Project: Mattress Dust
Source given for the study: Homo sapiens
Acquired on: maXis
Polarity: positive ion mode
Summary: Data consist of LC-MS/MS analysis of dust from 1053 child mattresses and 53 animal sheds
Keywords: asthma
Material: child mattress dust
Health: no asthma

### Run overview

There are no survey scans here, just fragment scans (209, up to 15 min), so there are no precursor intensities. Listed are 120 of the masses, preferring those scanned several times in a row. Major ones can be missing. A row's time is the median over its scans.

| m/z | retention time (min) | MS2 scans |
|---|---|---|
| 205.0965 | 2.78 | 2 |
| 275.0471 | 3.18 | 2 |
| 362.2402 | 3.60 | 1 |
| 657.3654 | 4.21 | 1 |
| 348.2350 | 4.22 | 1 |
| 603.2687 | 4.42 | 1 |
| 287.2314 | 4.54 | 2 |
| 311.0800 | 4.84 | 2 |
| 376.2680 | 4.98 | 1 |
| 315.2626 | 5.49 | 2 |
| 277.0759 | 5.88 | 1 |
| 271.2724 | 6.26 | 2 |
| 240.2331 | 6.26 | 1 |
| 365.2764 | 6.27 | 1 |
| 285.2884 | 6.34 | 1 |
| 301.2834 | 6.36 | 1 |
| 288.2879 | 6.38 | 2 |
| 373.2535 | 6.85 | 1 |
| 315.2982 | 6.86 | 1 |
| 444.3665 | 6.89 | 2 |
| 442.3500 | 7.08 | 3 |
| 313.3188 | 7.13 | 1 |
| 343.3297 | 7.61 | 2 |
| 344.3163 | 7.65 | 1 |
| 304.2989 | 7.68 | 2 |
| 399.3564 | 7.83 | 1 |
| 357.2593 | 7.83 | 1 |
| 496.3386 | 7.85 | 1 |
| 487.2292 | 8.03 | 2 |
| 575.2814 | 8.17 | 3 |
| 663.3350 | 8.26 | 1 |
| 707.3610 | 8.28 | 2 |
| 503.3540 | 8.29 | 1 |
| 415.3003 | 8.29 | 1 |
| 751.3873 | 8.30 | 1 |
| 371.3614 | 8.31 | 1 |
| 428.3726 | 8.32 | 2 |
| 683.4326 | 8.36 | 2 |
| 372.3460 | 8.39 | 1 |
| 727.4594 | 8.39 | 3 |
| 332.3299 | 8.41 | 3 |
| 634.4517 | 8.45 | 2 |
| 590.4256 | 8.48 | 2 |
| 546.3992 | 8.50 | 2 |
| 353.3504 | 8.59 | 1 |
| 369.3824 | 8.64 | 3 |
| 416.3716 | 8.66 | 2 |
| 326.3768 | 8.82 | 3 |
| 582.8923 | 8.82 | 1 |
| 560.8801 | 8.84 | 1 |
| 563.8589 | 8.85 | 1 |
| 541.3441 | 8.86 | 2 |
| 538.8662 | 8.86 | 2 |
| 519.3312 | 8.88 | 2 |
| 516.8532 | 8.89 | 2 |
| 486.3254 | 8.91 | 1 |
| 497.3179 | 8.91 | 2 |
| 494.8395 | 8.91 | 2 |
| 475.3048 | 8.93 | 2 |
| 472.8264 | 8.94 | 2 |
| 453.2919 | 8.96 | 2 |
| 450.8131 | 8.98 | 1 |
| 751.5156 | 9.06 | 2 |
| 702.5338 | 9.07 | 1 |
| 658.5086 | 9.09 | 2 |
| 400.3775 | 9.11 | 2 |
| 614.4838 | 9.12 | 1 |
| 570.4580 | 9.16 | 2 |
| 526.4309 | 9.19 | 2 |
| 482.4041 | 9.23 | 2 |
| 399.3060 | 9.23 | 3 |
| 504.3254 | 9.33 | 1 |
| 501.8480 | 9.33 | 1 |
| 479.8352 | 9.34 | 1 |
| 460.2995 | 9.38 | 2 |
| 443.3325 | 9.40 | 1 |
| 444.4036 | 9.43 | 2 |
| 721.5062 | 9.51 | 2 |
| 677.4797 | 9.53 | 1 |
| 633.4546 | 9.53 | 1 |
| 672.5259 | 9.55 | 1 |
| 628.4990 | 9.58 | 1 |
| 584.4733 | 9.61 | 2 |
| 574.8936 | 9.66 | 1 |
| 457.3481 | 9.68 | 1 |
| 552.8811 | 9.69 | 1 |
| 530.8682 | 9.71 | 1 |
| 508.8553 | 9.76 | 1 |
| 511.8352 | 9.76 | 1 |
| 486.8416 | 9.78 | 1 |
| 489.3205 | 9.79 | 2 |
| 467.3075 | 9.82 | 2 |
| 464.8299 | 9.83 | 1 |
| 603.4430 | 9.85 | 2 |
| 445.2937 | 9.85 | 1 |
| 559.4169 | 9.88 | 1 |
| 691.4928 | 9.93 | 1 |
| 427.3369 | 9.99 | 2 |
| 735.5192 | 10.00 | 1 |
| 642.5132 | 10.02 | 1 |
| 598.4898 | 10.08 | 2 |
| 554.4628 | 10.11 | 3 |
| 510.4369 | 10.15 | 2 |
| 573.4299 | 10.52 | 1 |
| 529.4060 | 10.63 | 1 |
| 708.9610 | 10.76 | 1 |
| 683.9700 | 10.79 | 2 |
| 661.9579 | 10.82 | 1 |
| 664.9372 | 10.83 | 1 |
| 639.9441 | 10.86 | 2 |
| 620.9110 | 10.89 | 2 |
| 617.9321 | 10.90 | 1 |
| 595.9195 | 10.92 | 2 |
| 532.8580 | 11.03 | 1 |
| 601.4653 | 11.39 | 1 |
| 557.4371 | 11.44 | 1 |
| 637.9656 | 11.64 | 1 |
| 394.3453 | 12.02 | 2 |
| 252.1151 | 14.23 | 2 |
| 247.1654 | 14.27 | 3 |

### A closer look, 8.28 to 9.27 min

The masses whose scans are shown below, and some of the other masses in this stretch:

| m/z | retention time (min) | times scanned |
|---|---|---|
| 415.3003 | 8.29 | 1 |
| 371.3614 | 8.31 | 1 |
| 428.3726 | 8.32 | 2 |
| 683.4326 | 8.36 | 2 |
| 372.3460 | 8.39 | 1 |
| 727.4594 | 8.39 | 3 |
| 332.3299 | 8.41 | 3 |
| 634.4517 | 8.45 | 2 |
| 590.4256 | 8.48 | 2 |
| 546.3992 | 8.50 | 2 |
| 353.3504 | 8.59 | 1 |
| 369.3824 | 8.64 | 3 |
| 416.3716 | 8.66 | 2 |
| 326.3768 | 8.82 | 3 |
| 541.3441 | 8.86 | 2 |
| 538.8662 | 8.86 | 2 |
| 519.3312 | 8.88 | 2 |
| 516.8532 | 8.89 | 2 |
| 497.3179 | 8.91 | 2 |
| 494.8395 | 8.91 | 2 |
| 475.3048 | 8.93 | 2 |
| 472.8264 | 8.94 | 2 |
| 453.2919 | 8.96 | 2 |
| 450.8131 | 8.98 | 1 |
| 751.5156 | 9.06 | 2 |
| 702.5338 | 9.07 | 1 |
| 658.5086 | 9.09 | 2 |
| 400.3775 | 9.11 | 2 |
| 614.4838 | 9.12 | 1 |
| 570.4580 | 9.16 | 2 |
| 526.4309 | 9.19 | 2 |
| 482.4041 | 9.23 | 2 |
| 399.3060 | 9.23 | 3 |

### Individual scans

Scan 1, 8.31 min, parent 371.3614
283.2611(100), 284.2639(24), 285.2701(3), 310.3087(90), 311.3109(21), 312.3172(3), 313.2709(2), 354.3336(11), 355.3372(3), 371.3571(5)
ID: Likely formula C22H46N2O2 ([M+H]+, ion C22H47N2O2+).

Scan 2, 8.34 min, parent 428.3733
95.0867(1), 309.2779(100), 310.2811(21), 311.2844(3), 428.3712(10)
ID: [M]+ of C25H50NO4; a weak lead is CCCCCCCCC=CCCCCCCCC(=O)OCC[N+](C)(CCO)CCO or something close to it.

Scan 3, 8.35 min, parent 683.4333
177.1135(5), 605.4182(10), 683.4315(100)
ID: Best ion formula, uncertain: C37H63O11+. A better scan would help confirm this.

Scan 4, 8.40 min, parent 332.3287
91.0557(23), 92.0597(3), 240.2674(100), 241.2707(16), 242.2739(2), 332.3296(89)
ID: [M]+ of C23H42N; a weak lead is dodecyl-[(4-ethylphenyl)methyl]-dimethylazanium, CCCCCCCCCCCC[N+](C)(C)Cc1ccc(CC)cc1 or something close to it. A better scan would help confirm this.

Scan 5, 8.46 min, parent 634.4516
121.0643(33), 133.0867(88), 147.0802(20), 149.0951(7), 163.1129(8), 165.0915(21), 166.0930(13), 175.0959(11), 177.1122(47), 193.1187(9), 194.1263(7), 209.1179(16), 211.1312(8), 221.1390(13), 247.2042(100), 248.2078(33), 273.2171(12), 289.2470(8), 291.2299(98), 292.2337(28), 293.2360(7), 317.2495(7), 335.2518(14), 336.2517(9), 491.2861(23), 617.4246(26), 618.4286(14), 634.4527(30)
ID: [M+NH4]+ of C33H60O10; best candidate, uncertain: Nonoxynol-9, CCCCCCCCCc1ccc(OCCOCCOCCOCCOCCOCCOCCOCCOCCO)cc1. Likely class: Phenol ethers.
Ranked candidates for C33H60O10 [M+NH4]+: Nonoxynol-9, CCCCCCCCCc1ccc(OCCOCCOCCOCCOCCOCCOCCOCCOCCO)cc1 (0.53); CCC(C)CCC(CC)c1ccc(OCCOCCOCCOCCOCCOCCOCCOCCOCCO)cc1 (0.07); CCC(C)CC(C)(CC)c1ccc(OCCOCCOCCOCCOCCOCCOCCOCCOCCO)cc1 (0.06); CCCCCCC(C)(C)c1ccc(OCCOCCOCCOCCOCCOCCOCCOCCOCCO)cc1 (0.05); something else (0.29)

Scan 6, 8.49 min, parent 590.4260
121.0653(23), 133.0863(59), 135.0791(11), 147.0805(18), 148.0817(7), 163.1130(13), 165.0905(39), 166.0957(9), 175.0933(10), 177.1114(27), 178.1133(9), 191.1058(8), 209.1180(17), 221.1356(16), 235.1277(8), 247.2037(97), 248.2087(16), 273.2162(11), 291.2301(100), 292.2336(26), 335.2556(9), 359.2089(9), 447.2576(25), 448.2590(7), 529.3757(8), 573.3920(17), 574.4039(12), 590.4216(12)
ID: [M+NH4]+ of C31H56O9; a weak lead is CCCCCCCCCc1ccc(OCCOCCOCCOCCOCCOCCOCCOCCO)cc1 or something close to it. Likely class: Benzene and substituted derivatives.
Ranked candidates for C31H56O9 [M+NH4]+: CCCCCCC(C)(C)c1ccc(OCCOCCOCCOCCOCCOCCOCCOCCO)cc1 (0.19); CCCCCCCCCc1ccc(OCCOCCOCCOCCOCCOCCOCCOCCO)cc1 (0.19); something else (0.62)

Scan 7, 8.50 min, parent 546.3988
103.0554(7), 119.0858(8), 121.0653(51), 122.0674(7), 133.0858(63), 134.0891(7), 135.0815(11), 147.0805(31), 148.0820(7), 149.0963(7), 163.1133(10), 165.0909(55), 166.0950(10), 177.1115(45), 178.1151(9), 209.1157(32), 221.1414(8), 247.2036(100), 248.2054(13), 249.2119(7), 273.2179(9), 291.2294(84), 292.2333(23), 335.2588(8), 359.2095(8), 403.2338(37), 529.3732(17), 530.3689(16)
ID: [M+NH4]+ of C29H52O8; a weak lead is CCCCCCCCCc1ccc(OCCOCCOCCOCCOCCOCCOCCO)cc1 or something close to it.
Ranked candidates for C29H52O8 [M+NH4]+: CCCCCCCCCc1ccc(OCCOCCOCCOCCOCCOCCOCCO)cc1 (0.21); CCCCCCC(C)(C)c1ccc(OCCOCCOCCOCCOCCOCCOCCO)cc1 (0.17); something else (0.62)

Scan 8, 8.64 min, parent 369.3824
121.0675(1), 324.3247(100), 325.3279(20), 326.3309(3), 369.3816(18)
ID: Likely Stearamidopropyl dimethylamine, CCCCCCCCCCCCCCCCCC(=O)NCCCN(C)C or a close isomer (C23H48N2O, [M+H]+). Likely class: Fatty Acyls.

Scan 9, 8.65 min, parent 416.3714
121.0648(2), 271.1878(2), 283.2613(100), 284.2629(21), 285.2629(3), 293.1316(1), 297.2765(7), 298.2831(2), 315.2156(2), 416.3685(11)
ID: Best ion formula, uncertain: C24H50NO4+.

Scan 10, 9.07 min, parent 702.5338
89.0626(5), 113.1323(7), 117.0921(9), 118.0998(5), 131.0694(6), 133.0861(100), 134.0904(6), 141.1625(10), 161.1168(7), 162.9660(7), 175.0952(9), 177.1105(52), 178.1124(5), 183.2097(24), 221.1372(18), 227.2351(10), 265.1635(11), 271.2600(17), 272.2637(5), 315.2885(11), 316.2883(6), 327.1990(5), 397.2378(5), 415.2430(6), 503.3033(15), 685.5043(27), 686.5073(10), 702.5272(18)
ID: Likely formula C35H72O12 ([M+NH4]+, ion C35H76NO12+). Likely class: Organooxygen compounds.
Ranked candidates for C35H72O12 [M+NH4]+: CCCCCCCCCCCCCOCCOCCOCCOCCOCCOCCOCCOCCOCCOCCOCCO (0.32); CC(C)CCCCCCCCCCOCCOCCOCCOCCOCCOCCOCCOCCOCCOCCOCCO (0.04); something else (0.64)

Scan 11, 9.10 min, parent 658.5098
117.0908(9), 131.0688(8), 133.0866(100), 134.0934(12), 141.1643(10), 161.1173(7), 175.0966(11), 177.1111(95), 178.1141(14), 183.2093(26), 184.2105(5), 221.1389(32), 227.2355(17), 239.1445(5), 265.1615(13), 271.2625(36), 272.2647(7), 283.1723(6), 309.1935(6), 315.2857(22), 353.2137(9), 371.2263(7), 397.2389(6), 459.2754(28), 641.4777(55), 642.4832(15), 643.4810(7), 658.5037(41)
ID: [M+NH4]+ of C33H68O11; a weak lead is C13-Alcohol-10-ethoxylate, CCCCCCCCCCCCCOCCOCCOCCOCCOCCOCCOCCOCCOCCOCCO or something close to it. Likely class: Organooxygen compounds.
Ranked candidates for C33H68O11 [M+NH4]+: C13-Alcohol-10-ethoxylate, CCCCCCCCCCCCCOCCOCCOCCOCCOCCOCCOCCOCCOCCOCCO (0.41); CC(C)CCCCCCCCCCOCCOCCOCCOCCOCCOCCOCCOCCOCCOCCO (0.04); something else (0.55)

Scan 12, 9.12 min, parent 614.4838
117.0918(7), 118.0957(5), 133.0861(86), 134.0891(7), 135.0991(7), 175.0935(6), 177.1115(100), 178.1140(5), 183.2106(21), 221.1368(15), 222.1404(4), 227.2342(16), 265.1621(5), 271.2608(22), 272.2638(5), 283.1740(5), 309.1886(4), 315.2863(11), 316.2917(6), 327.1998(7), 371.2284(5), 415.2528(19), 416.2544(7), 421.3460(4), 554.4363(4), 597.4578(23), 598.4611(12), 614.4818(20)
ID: Likely formula C31H64O10 ([M+NH4]+, ion C31H68NO10+). Likely class: Organooxygen compounds.
Ranked candidates for C31H64O10 [M+NH4]+: CCCCCCCCCCCCCOCCOCCOCCOCCOCCOCCOCCOCCOCCO (0.36); CC(C)CCCCCCCCCCOCCOCCOCCOCCOCCOCCOCCOCCOCCO (0.06); CCCCCCCCCCC(C)COCCOCCOCCOCCOCCOCCOCCOCCOCCO (0.04); something else (0.54)

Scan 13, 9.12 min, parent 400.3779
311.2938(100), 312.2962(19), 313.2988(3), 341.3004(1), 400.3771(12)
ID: [M]+ of C24H50NO3; a weak lead is 2-hydroxyethyl-dimethyl-(2-octadecanoyloxyethyl)azanium, CCCCCCCCCCCCCCCCCC(=O)OCC[N+](C)(C)CCO or something close to it.

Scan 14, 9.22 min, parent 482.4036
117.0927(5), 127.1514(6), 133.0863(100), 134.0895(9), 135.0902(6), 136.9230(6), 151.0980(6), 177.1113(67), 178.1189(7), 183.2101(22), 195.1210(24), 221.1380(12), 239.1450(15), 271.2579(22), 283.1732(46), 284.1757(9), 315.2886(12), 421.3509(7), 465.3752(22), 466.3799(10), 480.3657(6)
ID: Likely formula C25H52O7 ([M+NH4]+, ion C25H56NO7+).
Ranked candidates for C25H52O7 [M+NH4]+: CCCCCCCCCCCCCOCCOCCOCCOCCOCCOCCO (0.24); CCCCCCCCCCCC(C)OCCOCCOCCOCCOCCOCCO (in silico) (0.08); something else (0.68)

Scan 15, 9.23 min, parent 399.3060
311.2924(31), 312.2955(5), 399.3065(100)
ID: [M+Na]+ of C21H44O5; a weak lead is 2-[2-[2-(2-tridecan-7-yloxyethoxy)ethoxy]ethoxy]ethanol, CCCCCCC(CCCCCC)OCCOCCOCCOCCO or something close to it. Likely class: Organooxygen compounds. Another ion of the same compound would help confirm this.

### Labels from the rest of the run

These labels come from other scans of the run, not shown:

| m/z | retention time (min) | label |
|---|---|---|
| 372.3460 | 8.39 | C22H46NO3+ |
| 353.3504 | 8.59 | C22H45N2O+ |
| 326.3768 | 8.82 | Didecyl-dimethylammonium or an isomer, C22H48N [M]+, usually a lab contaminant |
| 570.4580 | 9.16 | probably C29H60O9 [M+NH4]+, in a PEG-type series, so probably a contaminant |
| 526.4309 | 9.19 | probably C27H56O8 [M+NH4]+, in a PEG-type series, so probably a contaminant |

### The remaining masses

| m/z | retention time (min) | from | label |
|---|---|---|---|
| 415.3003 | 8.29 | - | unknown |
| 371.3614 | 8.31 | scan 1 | probably C22H46N2O2 [M+H]+ |
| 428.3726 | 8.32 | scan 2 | tentatively CCCCCCCCC=CCCCCCCCC(=O)OCC[N+](C)(CCO)CCO or an isomer, C25H50NO4 [M]+, usually a lab contaminant |
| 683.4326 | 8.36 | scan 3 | tentatively C37H63O11+ |
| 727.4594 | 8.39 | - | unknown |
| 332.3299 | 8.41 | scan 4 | tentatively dodecyl-[(4-ethylphenyl)methyl]-dimethylazanium or an isomer, C23H42N [M]+, usually a lab contaminant |
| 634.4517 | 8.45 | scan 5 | tentatively Nonoxynol-9, C33H60O10 [M+NH4]+, usually a lab contaminant |
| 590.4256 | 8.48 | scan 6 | tentatively CCCCCCCCCc1ccc(OCCOCCOCCOCCOCCOCCOCCOCCO)cc1 or an isomer, C31H56O9 [M+NH4]+, usually a lab contaminant |
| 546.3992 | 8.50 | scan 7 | tentatively CCCCCCCCCc1ccc(OCCOCCOCCOCCOCCOCCOCCO)cc1 or an isomer, C29H52O8 [M+NH4]+, usually a lab contaminant |
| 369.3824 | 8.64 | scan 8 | likely Stearamidopropyl dimethylamine or an isomer, C23H48N2O [M+H]+, usually a lab contaminant |
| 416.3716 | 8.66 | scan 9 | tentatively C24H50NO4+ |
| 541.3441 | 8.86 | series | likely an ethoxylated polymer, in a series 44.026 Da apart in neutral mass |
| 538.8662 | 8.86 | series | likely an ethoxylated polymer, in a series 44.026 Da apart in neutral mass |
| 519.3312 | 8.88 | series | likely an ethoxylated polymer, in a series 44.026 Da apart in neutral mass |
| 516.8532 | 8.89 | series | likely an ethoxylated polymer, in a series 44.026 Da apart in neutral mass |
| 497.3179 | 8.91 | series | likely an ethoxylated polymer, in a series 44.026 Da apart in neutral mass |
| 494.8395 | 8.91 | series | likely an ethoxylated polymer, in a series 44.026 Da apart in neutral mass |
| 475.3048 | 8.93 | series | likely an ethoxylated polymer, in a series 44.026 Da apart in neutral mass |
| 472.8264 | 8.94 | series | likely an ethoxylated polymer, in a series 44.026 Da apart in neutral mass |
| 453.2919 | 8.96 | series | likely an ethoxylated polymer, in a series 44.026 Da apart in neutral mass |
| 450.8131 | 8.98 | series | likely an ethoxylated polymer, in a series 44.026 Da apart in neutral mass |
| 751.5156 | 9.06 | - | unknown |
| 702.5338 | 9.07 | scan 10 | probably C35H72O12 [M+NH4]+, in a PEG-type series, so probably a contaminant |
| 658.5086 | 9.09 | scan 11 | tentatively C13-Alcohol-10-ethoxylate or an isomer, C33H68O11 [M+NH4]+, usually a lab contaminant |
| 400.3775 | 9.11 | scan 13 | tentatively 2-hydroxyethyl-dimethyl-(2-octadecanoyloxyethyl)azanium or an isomer, C24H50NO3 [M]+, usually a lab contaminant |
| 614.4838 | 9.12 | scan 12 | probably C31H64O10 [M+NH4]+, in a PEG-type series, so probably a contaminant |
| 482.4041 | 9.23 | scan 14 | probably C25H52O7 [M+NH4]+, in a PEG-type series, so probably a contaminant |
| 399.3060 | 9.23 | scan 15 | tentatively 2-[2-[2-(2-tridecan-7-yloxyethoxy)ethoxy]ethoxy]ethanol or an isomer, C21H44O5 [M+Na]+, usually a lab contaminant |